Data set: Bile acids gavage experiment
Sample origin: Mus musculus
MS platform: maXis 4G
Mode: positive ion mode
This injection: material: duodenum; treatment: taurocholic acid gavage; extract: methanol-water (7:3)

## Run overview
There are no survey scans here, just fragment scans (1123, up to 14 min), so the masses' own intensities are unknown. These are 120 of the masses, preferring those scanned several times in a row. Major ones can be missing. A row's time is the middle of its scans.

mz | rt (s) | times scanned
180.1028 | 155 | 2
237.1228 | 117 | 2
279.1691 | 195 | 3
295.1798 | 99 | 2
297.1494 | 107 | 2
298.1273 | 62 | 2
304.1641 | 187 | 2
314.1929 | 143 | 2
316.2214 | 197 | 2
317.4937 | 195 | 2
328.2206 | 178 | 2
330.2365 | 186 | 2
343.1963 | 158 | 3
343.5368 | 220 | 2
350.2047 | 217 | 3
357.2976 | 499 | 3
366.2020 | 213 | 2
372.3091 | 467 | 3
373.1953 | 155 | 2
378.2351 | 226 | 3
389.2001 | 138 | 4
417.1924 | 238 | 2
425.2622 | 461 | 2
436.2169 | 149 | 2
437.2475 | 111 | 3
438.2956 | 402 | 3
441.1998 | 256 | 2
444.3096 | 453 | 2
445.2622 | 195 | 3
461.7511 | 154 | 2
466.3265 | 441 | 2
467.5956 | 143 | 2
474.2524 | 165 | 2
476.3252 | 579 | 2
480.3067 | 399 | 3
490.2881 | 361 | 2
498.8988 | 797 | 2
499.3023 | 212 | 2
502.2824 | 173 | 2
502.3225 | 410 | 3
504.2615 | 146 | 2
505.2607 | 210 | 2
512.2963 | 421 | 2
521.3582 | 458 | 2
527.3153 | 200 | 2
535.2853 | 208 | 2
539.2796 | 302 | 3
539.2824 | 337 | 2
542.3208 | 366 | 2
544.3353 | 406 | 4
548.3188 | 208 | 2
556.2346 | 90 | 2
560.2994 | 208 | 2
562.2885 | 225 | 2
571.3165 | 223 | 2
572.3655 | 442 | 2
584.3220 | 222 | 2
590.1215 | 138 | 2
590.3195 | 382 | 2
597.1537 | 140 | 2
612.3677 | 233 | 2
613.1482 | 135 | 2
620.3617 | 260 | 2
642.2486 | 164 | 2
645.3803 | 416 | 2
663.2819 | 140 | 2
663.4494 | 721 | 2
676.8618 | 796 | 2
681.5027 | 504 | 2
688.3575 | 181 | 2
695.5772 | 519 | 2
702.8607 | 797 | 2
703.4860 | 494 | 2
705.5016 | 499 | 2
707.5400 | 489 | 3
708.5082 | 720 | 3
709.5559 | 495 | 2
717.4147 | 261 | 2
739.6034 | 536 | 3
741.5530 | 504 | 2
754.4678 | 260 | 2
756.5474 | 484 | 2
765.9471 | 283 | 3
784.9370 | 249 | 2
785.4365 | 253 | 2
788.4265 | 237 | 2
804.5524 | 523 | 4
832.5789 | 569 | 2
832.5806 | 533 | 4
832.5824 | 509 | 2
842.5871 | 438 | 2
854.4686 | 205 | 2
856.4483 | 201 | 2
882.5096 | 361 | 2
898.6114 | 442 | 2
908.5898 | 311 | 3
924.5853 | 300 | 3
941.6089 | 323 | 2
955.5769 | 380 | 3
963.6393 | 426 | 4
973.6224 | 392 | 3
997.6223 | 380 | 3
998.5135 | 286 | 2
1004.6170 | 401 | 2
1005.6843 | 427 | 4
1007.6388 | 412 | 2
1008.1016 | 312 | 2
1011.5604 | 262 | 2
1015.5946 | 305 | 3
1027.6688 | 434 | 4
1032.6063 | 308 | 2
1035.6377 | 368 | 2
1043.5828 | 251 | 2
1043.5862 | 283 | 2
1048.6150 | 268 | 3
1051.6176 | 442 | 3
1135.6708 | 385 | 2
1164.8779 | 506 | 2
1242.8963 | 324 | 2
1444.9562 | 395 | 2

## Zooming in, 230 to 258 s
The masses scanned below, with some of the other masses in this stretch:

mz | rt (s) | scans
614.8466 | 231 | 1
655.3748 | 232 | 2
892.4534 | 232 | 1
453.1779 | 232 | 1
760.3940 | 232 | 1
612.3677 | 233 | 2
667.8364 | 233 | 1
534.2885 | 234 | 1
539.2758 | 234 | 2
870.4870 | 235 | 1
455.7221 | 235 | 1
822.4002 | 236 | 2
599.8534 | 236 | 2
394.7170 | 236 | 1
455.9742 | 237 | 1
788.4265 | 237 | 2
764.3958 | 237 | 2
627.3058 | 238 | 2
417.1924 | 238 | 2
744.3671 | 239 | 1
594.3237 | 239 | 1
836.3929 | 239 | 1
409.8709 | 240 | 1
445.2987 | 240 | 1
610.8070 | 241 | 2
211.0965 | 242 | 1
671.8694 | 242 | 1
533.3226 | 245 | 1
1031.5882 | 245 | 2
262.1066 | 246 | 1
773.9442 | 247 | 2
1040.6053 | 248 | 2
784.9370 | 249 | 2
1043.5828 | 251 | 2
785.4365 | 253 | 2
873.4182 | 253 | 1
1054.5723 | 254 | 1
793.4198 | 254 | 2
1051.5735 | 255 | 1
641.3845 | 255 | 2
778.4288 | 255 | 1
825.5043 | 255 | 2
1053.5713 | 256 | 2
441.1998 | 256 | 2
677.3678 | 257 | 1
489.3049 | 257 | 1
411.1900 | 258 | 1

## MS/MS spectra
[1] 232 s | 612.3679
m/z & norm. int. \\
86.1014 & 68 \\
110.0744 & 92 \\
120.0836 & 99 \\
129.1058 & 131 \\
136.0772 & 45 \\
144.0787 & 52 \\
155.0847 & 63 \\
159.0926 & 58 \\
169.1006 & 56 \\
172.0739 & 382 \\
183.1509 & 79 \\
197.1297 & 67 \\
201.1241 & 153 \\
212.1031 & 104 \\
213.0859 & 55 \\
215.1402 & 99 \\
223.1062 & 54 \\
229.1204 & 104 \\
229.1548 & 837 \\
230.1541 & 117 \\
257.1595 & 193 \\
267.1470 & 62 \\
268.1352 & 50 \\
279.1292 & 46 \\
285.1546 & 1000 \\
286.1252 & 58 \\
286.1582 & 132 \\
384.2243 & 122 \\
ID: Likely formula C28H49N7O8 ([M+H]+, ion C28H50N7O8+).
Fragment ions: m/z 155.0847 C12H11+ | m/z 159.0926 C10H11N2+ | m/z 169.1006 C13H13+ | m/z 197.1297 C10H17N2O2+ | m/z 201.1241 C9H17N2O3+ | m/z 212.1031 C9H14N3O3+ | m/z 215.1402 C10H19N2O3+ | m/z 229.1204 C11H13N6+ | m/z 229.1548 C11H21N2O3+ | m/z 230.1541 C15H20NO+ | m/z 279.1292 C9H19N4O6+ | m/z 384.2243 C17H30N5O5+

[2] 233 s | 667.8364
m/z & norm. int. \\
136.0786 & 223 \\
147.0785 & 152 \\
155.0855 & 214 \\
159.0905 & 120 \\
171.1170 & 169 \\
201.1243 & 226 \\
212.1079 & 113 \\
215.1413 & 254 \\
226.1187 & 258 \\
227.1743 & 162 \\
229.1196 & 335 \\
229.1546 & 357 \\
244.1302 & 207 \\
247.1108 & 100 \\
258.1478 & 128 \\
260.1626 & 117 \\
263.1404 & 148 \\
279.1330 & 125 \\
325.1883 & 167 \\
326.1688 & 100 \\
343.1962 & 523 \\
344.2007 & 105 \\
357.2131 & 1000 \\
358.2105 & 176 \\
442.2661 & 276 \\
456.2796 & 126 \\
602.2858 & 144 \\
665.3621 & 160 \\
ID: Fragments with one fitting formula: 171.1170 C13H15+, 155.0855 C12H11+.

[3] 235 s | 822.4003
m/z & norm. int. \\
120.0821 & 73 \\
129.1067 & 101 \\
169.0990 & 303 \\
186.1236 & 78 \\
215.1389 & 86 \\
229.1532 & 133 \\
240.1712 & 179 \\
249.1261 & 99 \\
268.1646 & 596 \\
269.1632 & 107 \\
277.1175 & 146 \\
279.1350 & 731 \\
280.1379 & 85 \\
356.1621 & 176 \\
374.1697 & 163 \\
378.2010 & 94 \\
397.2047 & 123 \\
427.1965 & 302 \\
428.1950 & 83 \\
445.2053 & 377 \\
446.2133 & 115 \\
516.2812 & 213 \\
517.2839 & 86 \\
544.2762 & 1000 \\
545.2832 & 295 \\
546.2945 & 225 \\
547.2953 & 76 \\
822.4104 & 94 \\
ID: Likely formula C41H55N7O11 ([M+H]+, ion C41H56N7O11+). Likely class: Carboxylic acids and derivatives.
Fragment ions: m/z 120.0821 C8H10N+ | m/z 186.1236 C8H16N3O2+ | m/z 215.1389 C10H19N2O3+ | m/z 240.1712 C12H22N3O2+ | m/z 277.1175 C14H17N2O4+ | m/z 822.4104 C41H56N7O11+ precursor

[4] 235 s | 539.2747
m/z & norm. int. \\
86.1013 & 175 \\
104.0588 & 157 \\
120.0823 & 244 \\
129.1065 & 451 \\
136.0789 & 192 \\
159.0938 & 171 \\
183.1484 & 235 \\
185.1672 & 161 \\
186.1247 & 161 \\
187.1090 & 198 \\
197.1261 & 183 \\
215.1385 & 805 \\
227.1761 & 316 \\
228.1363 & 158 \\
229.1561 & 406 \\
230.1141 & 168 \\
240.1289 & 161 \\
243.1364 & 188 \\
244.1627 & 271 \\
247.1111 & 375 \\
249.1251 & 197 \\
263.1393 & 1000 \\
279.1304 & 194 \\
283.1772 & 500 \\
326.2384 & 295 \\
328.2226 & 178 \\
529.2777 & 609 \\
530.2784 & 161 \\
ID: No confident match or formula.

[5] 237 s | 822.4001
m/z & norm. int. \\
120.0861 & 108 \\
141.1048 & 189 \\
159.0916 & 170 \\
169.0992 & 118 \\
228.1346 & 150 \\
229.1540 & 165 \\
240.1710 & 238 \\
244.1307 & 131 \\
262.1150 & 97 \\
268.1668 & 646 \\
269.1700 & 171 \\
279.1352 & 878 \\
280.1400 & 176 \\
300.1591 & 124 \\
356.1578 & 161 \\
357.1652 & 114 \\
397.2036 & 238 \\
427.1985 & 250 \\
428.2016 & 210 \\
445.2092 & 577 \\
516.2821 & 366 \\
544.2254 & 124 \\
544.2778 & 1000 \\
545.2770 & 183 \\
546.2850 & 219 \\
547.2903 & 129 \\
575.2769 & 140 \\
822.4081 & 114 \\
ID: Likely formula C41H55N7O11 ([M+H]+, ion C41H56N7O11+). Likely class: Carboxylic acids and derivatives.
Fragment ions: m/z 159.0916 C10H11N2+ | m/z 228.1346 C10H18N3O3+ | m/z 229.1540 C11H21N2O3+ | m/z 240.1710 C12H22N3O2+ | m/z 262.1150 C8H16N5O5+ | m/z 268.1668 C13H22N3O3+ | m/z 544.2254 C22H34N5O11+ | m/z 822.4081 C41H56N7O11+ precursor

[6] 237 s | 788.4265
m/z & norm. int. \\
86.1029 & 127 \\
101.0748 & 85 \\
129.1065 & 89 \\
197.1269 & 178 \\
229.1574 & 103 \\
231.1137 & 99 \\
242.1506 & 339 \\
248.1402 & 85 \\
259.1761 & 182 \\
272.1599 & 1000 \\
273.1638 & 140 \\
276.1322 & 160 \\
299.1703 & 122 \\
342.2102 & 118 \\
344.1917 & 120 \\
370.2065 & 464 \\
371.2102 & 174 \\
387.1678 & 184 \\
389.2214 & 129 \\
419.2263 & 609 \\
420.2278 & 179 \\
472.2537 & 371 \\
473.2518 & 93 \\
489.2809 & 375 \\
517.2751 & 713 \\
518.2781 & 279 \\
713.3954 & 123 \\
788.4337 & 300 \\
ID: Ion formula probably C37H58N9O10+.
Fragment ions: m/z 231.1137 C13H15N2O2+ | m/z 242.1506 C11H20N3O3+ | m/z 248.1402 C13H18N3O2+ | m/z 259.1761 C11H23N4O3+ | m/z 713.3954 C35H53N8O8+ | m/z 788.4337 C37H58N9O10+ precursor

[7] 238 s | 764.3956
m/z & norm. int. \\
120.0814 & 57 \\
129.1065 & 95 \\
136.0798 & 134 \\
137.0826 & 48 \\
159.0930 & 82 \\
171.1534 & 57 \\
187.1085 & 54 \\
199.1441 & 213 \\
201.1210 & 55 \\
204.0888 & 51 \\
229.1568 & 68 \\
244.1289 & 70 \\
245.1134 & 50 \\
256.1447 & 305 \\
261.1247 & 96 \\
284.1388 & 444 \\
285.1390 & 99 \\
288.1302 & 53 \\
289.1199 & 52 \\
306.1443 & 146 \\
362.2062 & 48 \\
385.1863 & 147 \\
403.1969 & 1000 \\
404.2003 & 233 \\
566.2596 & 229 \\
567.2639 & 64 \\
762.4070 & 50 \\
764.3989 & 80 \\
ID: Likely CC(C)C(N)C(=O)NC(C(=O)NC(Cc1ccc(O)cc1)C(=O)N1CCCC1C(=O)NC(Cc1c[nH]c2ccccc12)C(=O)NC(C(=O)O)C(C)O)C(C)C or a close isomer (C39H53N7O9, [M+H]+). Likely class: Polypeptides.
Fragment ions: m/z 120.0814 C8H10N+ | m/z 159.0930 C10H11N2+ | m/z 187.1085 C8H15N2O3+ | m/z 199.1441 C10H19N2O2+ | m/z 204.0888 C9H10N5O+ | m/z 244.1289 C10H18N3O4+ | m/z 256.1447 C15H18N3O+ | m/z 261.1247 C14H17N2O3+ | m/z 284.1388 C16H18N3O2+ | m/z 764.3989 C39H54N7O9+ precursor

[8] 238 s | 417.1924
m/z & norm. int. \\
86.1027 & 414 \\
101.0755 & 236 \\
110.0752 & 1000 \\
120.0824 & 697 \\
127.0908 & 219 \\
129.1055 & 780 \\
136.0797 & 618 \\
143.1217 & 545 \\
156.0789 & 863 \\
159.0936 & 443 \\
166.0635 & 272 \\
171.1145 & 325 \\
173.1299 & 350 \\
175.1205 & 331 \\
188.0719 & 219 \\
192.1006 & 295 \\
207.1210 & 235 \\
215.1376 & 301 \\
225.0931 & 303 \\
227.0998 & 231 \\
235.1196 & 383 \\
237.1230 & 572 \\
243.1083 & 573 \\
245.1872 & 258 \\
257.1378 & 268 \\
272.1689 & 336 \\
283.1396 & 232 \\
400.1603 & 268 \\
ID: No confident match or formula.

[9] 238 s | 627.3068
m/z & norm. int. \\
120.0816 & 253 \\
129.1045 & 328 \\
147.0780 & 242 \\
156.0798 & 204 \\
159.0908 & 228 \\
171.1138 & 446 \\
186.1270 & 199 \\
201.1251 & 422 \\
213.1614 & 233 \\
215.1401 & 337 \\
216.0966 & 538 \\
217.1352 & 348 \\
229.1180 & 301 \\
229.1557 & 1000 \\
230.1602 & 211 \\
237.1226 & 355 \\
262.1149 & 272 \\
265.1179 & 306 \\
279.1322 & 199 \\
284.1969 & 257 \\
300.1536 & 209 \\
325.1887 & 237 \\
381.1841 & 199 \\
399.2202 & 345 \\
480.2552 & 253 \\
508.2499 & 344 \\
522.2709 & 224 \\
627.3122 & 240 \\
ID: Ion formula probably C31H43N6O8+. A better scan would help confirm this.
Candidates for C31H42N6O8 [M+H]+, with the chance of each: 0.08 CC(C)CC(NC(=O)C(Cc1ccccc1)NC(=O)CNC(=O)CNC(=O)C(Cc1ccc(O)cc1)NC(=O)C(C)N)C(=O)O | 0.07 CCC(C)C(N)C(=O)NCC(=O)NC(Cc1ccccc1)C(=O)NCC(=O)NC(CO)C(=O)NC(Cc1ccccc1)C(=O)O | 0.04 CC(C)CC(NC(=O)C(Cc1ccccc1)NC(=O)CNC(=O)CNC(=O)C(N)Cc1ccc(O)cc1)C(=O)NC(C)C(=O)O | 0.81 none of these
Fragment ions: m/z 120.0816 C8H10N+ | m/z 156.0798 C11H10N+ | m/z 159.0908 C10H11N2+ | m/z 171.1138 C8H15N2O2+ | m/z 186.1270 C13H16N+ | m/z 201.1251 C9H17N2O3+ | m/z 213.1614 C11H21N2O2+ | m/z 215.1401 C10H19N2O3+ | m/z 217.1352 C13H17N2O+ | m/z 229.1180 C10H17N2O4+ | m/z 229.1557 C11H21N2O3+ | m/z 237.1226 C12H17N2O3+ | m/z 262.1149 C8H16N5O5+ | m/z 265.1179 C13H17N2O4+ | m/z 284.1969 C14H26N3O3+ | m/z 325.1887 C15H25N4O4+ | m/z 381.1841 C22H25N2O4+ | m/z 522.2709 C28H36N5O5+ | m/z 627.3122 C31H43N6O8+ precursor

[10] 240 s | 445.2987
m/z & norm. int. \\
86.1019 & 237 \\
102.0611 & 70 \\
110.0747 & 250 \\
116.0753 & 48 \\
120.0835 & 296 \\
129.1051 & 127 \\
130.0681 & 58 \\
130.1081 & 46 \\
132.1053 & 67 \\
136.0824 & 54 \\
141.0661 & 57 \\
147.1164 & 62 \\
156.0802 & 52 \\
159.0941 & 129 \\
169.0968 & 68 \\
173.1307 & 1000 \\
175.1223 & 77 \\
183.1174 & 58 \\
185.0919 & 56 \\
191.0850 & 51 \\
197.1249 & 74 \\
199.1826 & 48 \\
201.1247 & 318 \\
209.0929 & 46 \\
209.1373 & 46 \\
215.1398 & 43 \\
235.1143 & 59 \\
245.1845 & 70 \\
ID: Ion formula probably C21H41N4O6+. A better scan would help confirm this. Much of the strong signal is not assigned to this ion.

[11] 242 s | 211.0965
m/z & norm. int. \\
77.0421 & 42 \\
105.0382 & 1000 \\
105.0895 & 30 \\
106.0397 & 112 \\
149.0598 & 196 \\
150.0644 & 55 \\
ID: Composition C11H15O4+; not identified further. A better scan would help confirm this. Much of the strong signal is not assigned to this ion.

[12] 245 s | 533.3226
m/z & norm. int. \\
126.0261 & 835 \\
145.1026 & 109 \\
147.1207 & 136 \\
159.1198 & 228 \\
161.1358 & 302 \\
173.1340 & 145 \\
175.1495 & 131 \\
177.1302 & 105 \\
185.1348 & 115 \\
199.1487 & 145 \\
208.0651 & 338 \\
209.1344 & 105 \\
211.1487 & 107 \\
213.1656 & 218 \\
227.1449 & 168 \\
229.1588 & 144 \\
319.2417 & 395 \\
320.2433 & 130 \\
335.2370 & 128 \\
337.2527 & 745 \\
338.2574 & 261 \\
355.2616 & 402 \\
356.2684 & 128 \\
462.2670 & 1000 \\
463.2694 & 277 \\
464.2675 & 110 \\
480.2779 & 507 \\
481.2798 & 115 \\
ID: Tentatively taurohyocholic acid, CC(CCC(=O)NCCS(=O)(=O)O)C1CCC2C3C(O)C(O)C4CC(O)CCC4(C)C3CCC12C (C26H45NO7S, [M+NH4]+). Likely class: Steroids and steroid derivatives.
Candidates for C26H45NO7S [M+NH4]+, with the chance of each: 0.67 taurohyocholic acid, CC(CCC(=O)NCCS(=O)(=O)O)C1CCC2C3C(O)C(O)C4CC(O)CCC4(C)C3CCC12C | 0.05 CC(CCC(=O)NCCS(=O)(=O)O)C1CCC2C3(O)CCC4CC(O)CCC4(C)C3CC(O)C12C | 0.28 none of these
Fragment ions: m/z 145.1026 C11H13+ | m/z 147.1207 C8H19S+ | m/z 159.1198 C9H19S+ | m/z 161.1358 C9H21S+ | m/z 173.1340 C13H17+ | m/z 175.1495 C13H19+ | m/z 177.1302 C9H21OS+ | m/z 185.1348 C11H21S+ | m/z 199.1487 C15H19+ | m/z 208.0651 C7H14NO4S+ | m/z 211.1487 C16H19+ | m/z 213.1656 C16H21+ | m/z 227.1449 C16H19O+ | m/z 229.1588 C16H21O+ | m/z 462.2670 C26H40NO4S+ | m/z 464.2675 C22H42NO7S+ | m/z 480.2779 C26H42NO5S+

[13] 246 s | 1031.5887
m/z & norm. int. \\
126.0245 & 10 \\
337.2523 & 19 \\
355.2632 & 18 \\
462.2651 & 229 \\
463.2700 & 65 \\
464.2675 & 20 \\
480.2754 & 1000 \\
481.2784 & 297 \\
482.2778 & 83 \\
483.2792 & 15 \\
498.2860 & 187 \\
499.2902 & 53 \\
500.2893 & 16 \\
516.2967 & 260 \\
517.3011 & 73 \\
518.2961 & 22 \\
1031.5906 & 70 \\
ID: Appears at about the same time as scan 12, and the two masses fit one molecule, C26H45NO7S, as [M+NH4]+ there and [2M+H]+ here. That would make the ion C52H91N2O14S2+.

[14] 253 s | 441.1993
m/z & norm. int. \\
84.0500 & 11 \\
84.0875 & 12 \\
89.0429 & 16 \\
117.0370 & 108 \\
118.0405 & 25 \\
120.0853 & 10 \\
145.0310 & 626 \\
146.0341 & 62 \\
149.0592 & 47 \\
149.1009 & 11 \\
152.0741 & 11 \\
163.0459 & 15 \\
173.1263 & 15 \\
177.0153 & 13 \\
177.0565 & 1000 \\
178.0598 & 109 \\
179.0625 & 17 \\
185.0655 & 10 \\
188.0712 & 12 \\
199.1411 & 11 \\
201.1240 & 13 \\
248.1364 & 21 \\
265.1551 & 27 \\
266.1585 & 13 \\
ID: Likely Diferuloyl putrescine, COc1cc(C=CC(=O)NCCCCNC(=O)C=Cc2ccc(O)c(OC)c2)ccc1O (C24H28N2O6, [M+H]+). Likely class: Cinnamic acids and derivatives.
Candidates for C24H28N2O6 [M+H]+, with the chance of each: 0.84 Diferuloyl putrescine, COc1cc(C=CC(=O)NCCCCNC(=O)C=Cc2ccc(O)c(OC)c2)ccc1O | 0.16 none of these
Fragment ions: m/z 149.0592 C9H9O2+ from *C=Cc1ccc(O)c(OC)c1 | m/z 177.0565 C13H7N+•

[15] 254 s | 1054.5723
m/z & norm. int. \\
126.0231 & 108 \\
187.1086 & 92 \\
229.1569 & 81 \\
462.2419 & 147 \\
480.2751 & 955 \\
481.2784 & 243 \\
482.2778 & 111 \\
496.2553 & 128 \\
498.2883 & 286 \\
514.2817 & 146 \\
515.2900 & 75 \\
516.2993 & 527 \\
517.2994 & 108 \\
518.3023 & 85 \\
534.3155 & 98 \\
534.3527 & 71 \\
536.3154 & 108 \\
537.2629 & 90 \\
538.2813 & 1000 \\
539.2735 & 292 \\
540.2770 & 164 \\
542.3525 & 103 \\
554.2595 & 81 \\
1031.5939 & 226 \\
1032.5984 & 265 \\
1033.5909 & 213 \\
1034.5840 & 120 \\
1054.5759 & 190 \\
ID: Composition C52H90N2NaO14S2+; not identified further. The selected precursor is its M+1 isotope peak.

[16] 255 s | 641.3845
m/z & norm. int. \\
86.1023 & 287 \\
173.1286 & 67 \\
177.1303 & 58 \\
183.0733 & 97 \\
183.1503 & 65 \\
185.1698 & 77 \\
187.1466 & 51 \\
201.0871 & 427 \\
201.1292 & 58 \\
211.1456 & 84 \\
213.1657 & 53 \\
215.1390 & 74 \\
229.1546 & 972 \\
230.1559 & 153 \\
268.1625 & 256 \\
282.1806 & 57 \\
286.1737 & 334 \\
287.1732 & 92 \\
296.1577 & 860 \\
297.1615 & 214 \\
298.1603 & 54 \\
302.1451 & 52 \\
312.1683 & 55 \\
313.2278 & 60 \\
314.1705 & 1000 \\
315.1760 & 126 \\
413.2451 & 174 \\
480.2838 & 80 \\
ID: Ion formula probably C30H53N6O9+.
Fragment ions: m/z 173.1286 C8H17N2O2+ | m/z 183.1503 C10H19N2O+ | m/z 211.1456 C11H19N2O2+ | m/z 215.1390 C10H19N2O3+ | m/z 229.1546 C11H21N2O3+ | m/z 268.1625 C8H22N5O5+ | m/z 282.1806 C14H24N3O3+ | m/z 286.1737 C8H24N5O6+ | m/z 296.1577 C9H22N5O6+ | m/z 312.1683 C13H22N5O4+ | m/z 313.2278 C20H29N2O+ | m/z 314.1705 C14H24N3O5+

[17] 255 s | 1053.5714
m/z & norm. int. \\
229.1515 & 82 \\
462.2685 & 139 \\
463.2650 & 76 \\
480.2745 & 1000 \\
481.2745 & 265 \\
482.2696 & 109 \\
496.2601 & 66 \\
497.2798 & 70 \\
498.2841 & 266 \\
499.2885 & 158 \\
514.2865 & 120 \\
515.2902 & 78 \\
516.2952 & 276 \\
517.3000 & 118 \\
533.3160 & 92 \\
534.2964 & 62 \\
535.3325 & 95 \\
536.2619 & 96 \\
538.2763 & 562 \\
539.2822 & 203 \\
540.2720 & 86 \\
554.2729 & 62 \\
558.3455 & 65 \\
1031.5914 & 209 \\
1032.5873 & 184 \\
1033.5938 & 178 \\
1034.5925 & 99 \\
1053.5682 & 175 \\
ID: Ion formula probably C52H90N2NaO14S2+.
Fragment ions: m/z 229.1515 C9H22N2NaO3+ | m/z 1053.5682 C52H90N2NaO14S2+ precursor

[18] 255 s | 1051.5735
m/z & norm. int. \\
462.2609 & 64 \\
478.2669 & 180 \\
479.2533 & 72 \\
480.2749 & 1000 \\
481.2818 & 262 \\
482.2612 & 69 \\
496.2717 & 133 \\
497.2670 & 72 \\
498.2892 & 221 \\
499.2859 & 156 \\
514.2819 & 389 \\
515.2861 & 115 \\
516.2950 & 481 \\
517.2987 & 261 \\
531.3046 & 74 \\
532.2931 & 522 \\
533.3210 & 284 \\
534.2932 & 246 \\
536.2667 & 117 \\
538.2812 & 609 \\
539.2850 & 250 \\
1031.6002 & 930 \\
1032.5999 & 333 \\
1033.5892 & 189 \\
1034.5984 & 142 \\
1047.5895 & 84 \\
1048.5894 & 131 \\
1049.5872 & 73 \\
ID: Ion formula probably C54H89N2O14P2+. This spectrum alone may not be enough to confirm it. Much of the strong signal is not assigned to this ion.

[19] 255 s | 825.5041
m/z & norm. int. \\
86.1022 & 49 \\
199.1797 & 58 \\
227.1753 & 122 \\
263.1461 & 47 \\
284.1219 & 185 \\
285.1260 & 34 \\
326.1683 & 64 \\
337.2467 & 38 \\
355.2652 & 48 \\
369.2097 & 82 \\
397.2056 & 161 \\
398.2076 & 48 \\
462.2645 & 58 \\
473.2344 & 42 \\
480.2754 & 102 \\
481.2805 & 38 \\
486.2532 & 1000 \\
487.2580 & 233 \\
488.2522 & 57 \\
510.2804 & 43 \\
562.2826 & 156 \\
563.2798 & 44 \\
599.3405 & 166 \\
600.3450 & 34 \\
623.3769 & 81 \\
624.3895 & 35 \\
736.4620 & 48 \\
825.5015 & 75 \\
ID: Ion formula probably C39H69N8O11+.
Fragment ions: m/z 199.1797 C11H23N2O+ | m/z 227.1753 C12H23N2O2+ | m/z 263.1461 C8H19N6O4+ | m/z 326.1683 C10H24N5O7+ | m/z 480.2754 C18H38N7O8+ | m/z 562.2826 C22H40N7O10+ | m/z 736.4620 C36H62N7O9+ | m/z 825.5015 C39H69N8O11+ precursor

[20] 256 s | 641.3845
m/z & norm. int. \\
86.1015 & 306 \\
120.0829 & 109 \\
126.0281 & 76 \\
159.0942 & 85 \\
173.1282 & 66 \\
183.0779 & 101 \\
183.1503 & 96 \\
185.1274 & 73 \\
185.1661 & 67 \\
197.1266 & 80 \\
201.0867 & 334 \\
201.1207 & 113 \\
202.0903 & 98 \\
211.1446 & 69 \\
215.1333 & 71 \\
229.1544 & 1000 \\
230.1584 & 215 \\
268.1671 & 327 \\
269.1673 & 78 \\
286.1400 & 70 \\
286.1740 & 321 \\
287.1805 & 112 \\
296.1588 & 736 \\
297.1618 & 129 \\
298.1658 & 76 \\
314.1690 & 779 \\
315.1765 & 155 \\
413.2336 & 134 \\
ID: Ion formula probably C30H53N6O9+.
Fragment ions: m/z 173.1282 C8H17N2O2+ | m/z 183.0779 C8H11N2O3+ | m/z 183.1503 C10H19N2O+ | m/z 185.1661 C10H21N2O+ | m/z 201.0867 C8H13N2O4+ | m/z 211.1446 C11H19N2O2+ | m/z 229.1544 C11H21N2O3+ | m/z 286.1400 C12H20N3O5+ | m/z 286.1740 C8H24N5O6+ | m/z 287.1805 C22H23+ | m/z 413.2336 C14H33N6O8+

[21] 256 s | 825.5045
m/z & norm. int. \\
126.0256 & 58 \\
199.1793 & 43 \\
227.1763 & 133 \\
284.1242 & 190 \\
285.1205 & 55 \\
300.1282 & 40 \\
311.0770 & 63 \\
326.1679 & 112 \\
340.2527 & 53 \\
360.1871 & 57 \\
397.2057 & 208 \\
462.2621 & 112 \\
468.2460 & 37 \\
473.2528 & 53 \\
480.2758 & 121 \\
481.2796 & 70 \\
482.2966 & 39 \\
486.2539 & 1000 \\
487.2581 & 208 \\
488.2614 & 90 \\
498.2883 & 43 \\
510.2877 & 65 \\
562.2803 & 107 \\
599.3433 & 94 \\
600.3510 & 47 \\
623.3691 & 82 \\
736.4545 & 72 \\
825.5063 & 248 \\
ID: Ion formula probably C39H69N8O11+.
Fragment ions: m/z 227.1763 C12H23N2O2+ | m/z 462.2621 C24H36N3O6+ | m/z 480.2758 C18H38N7O8+ | m/z 510.2877 C19H40N7O9+ | m/z 736.4545 C37H62N5O10+ | m/z 825.5063 C39H69N8O11+ precursor

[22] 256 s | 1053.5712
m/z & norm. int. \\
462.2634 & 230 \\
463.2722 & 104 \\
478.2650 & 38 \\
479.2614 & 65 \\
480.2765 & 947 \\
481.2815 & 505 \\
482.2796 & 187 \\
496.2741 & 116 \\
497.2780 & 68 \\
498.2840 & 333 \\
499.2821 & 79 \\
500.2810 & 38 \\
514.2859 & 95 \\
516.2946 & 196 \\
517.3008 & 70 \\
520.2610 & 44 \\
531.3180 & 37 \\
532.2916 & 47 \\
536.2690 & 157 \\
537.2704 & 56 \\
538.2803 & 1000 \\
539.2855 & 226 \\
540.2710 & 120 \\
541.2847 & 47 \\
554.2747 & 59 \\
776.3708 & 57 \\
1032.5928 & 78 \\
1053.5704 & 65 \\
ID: Ion formula probably C52H90N2NaO14S2+.

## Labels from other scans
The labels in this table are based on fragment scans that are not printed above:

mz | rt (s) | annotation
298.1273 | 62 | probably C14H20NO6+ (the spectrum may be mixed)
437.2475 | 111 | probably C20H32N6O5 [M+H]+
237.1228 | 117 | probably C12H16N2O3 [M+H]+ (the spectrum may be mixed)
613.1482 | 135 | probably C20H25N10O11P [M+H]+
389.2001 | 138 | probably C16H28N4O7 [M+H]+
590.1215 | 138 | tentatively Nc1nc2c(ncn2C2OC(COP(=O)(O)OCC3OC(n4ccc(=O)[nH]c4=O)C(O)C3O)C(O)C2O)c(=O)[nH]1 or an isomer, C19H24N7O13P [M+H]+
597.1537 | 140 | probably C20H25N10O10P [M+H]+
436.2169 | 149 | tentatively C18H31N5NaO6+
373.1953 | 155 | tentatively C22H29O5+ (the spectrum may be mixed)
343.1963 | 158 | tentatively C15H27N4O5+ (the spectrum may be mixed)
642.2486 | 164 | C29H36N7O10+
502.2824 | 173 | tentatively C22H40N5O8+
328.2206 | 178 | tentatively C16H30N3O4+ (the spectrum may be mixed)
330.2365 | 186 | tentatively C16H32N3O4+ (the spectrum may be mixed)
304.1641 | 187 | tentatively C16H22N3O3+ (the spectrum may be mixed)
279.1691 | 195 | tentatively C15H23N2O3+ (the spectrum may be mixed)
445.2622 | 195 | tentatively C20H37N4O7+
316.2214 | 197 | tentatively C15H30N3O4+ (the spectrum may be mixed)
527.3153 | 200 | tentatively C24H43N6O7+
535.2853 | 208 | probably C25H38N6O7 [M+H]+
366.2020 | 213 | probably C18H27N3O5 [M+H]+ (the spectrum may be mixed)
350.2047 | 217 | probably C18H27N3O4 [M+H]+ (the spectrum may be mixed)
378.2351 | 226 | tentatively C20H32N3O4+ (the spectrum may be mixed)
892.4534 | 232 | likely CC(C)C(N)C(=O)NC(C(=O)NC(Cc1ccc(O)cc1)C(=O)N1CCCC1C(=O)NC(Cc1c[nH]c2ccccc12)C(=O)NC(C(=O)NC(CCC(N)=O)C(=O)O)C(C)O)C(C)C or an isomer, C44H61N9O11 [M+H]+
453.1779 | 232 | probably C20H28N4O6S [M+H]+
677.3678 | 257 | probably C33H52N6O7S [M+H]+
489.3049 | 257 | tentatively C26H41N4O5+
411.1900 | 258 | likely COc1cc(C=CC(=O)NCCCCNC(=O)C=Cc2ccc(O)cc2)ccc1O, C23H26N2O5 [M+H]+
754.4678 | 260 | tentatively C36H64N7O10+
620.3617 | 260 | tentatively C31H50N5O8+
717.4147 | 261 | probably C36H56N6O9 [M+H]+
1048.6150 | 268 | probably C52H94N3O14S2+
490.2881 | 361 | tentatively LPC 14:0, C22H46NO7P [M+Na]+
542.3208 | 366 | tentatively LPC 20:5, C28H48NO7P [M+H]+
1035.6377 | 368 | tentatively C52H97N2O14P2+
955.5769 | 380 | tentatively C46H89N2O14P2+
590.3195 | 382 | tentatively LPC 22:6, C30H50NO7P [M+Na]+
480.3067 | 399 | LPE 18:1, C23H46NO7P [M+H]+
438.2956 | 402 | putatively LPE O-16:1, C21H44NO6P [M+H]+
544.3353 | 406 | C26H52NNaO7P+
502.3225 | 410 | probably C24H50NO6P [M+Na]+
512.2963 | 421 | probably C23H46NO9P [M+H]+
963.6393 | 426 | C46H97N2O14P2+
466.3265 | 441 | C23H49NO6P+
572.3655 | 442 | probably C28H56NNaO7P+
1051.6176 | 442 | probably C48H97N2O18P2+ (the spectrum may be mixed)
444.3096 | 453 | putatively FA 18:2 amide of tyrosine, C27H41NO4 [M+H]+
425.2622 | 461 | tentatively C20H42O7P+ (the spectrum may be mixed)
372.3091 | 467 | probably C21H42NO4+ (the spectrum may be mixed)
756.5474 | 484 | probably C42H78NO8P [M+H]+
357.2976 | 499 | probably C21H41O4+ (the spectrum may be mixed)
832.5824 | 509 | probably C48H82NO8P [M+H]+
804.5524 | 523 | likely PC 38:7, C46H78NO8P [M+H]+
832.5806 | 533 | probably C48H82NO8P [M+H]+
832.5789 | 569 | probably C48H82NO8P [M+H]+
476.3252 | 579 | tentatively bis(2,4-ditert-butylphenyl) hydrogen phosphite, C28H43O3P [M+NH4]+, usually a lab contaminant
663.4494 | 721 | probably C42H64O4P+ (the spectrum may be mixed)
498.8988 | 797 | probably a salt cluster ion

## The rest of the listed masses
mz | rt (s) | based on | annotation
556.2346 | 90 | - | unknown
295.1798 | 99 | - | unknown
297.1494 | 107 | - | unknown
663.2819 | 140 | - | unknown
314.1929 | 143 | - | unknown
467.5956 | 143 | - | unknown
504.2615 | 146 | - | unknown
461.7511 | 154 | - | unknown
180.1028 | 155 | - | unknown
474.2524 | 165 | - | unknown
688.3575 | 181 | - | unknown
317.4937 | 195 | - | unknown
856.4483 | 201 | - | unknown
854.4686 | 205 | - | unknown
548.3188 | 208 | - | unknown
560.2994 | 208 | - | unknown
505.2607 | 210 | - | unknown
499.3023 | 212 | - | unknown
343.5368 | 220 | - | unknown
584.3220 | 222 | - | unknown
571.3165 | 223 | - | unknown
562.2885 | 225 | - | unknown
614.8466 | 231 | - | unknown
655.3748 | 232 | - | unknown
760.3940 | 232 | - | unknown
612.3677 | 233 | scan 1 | probably C28H49N7O8 [M+H]+
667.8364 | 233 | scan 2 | unknown
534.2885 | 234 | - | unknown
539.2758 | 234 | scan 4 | unknown
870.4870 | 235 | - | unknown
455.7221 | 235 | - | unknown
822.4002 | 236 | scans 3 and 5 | probably C41H55N7O11 [M+H]+
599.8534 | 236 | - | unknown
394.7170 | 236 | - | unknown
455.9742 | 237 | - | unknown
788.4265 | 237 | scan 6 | tentatively C37H58N9O10+
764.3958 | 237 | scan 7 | likely CC(C)C(N)C(=O)NC(C(=O)NC(Cc1ccc(O)cc1)C(=O)N1CCCC1C(=O)NC(Cc1c[nH]c2ccccc12)C(=O)NC(C(=O)O)C(C)O)C(C)C or an isomer, C39H53N7O9 [M+H]+
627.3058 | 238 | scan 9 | tentatively C31H43N6O8+
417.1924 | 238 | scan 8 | unknown
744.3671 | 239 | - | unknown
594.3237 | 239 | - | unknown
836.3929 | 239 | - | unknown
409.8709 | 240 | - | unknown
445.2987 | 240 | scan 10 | tentatively C21H41N4O6+ (the spectrum may be mixed)
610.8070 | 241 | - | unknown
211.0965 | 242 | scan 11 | probably C11H15O4+ (the spectrum may be mixed)
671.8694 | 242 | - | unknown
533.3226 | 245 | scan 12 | tentatively taurohyocholic acid, C26H45NO7S [M+NH4]+
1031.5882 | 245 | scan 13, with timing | probably [2M+H]+ of the molecule that gives 533.3226 (tentatively taurohyocholic acid)
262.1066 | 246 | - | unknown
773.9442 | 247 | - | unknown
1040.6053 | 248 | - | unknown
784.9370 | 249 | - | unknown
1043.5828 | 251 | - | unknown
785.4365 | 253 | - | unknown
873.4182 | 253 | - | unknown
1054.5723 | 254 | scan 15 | perhaps an isotope peak of C52H90N2NaO14S2+
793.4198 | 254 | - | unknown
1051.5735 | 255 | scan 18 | tentatively C54H89N2O14P2+ (the spectrum may be mixed)
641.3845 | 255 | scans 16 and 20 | tentatively C30H53N6O9+
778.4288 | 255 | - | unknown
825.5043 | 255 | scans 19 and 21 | tentatively C39H69N8O11+
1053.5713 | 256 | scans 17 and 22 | tentatively C52H90N2NaO14S2+
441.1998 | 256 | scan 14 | likely Diferuloyl putrescine, C24H28N2O6 [M+H]+
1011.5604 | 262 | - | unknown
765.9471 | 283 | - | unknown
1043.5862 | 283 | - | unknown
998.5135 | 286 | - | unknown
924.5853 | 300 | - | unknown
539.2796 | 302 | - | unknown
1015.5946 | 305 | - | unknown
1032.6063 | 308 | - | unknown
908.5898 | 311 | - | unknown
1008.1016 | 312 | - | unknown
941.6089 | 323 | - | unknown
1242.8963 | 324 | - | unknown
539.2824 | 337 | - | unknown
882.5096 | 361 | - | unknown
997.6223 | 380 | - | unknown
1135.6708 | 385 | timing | probably [2M+H]+ of the molecule that gives 590.3195 (tentatively LPC 22:6)
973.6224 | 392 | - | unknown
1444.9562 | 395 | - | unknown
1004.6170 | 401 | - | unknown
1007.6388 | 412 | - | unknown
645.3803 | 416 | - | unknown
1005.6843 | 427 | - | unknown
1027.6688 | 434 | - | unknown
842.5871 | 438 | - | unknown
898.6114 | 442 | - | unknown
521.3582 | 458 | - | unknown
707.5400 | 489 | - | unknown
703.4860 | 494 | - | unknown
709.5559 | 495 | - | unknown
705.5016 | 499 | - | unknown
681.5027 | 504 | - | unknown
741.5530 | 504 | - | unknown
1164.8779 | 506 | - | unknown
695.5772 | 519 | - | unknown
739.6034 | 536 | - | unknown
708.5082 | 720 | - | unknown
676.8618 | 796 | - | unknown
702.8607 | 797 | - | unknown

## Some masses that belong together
- At 245 s, 2 masses probably come from one molecule, tentatively taurohyocholic acid (C26H45NO7S): 533.3226 [M+NH4]+ and 1031.5882 [2M+H]+.
- At 382 s, 2 masses probably come from one molecule, tentatively LPC 22:6 (C30H50NO7P): 590.3195 [M+Na]+ and 1135.6708 [2M+H]+.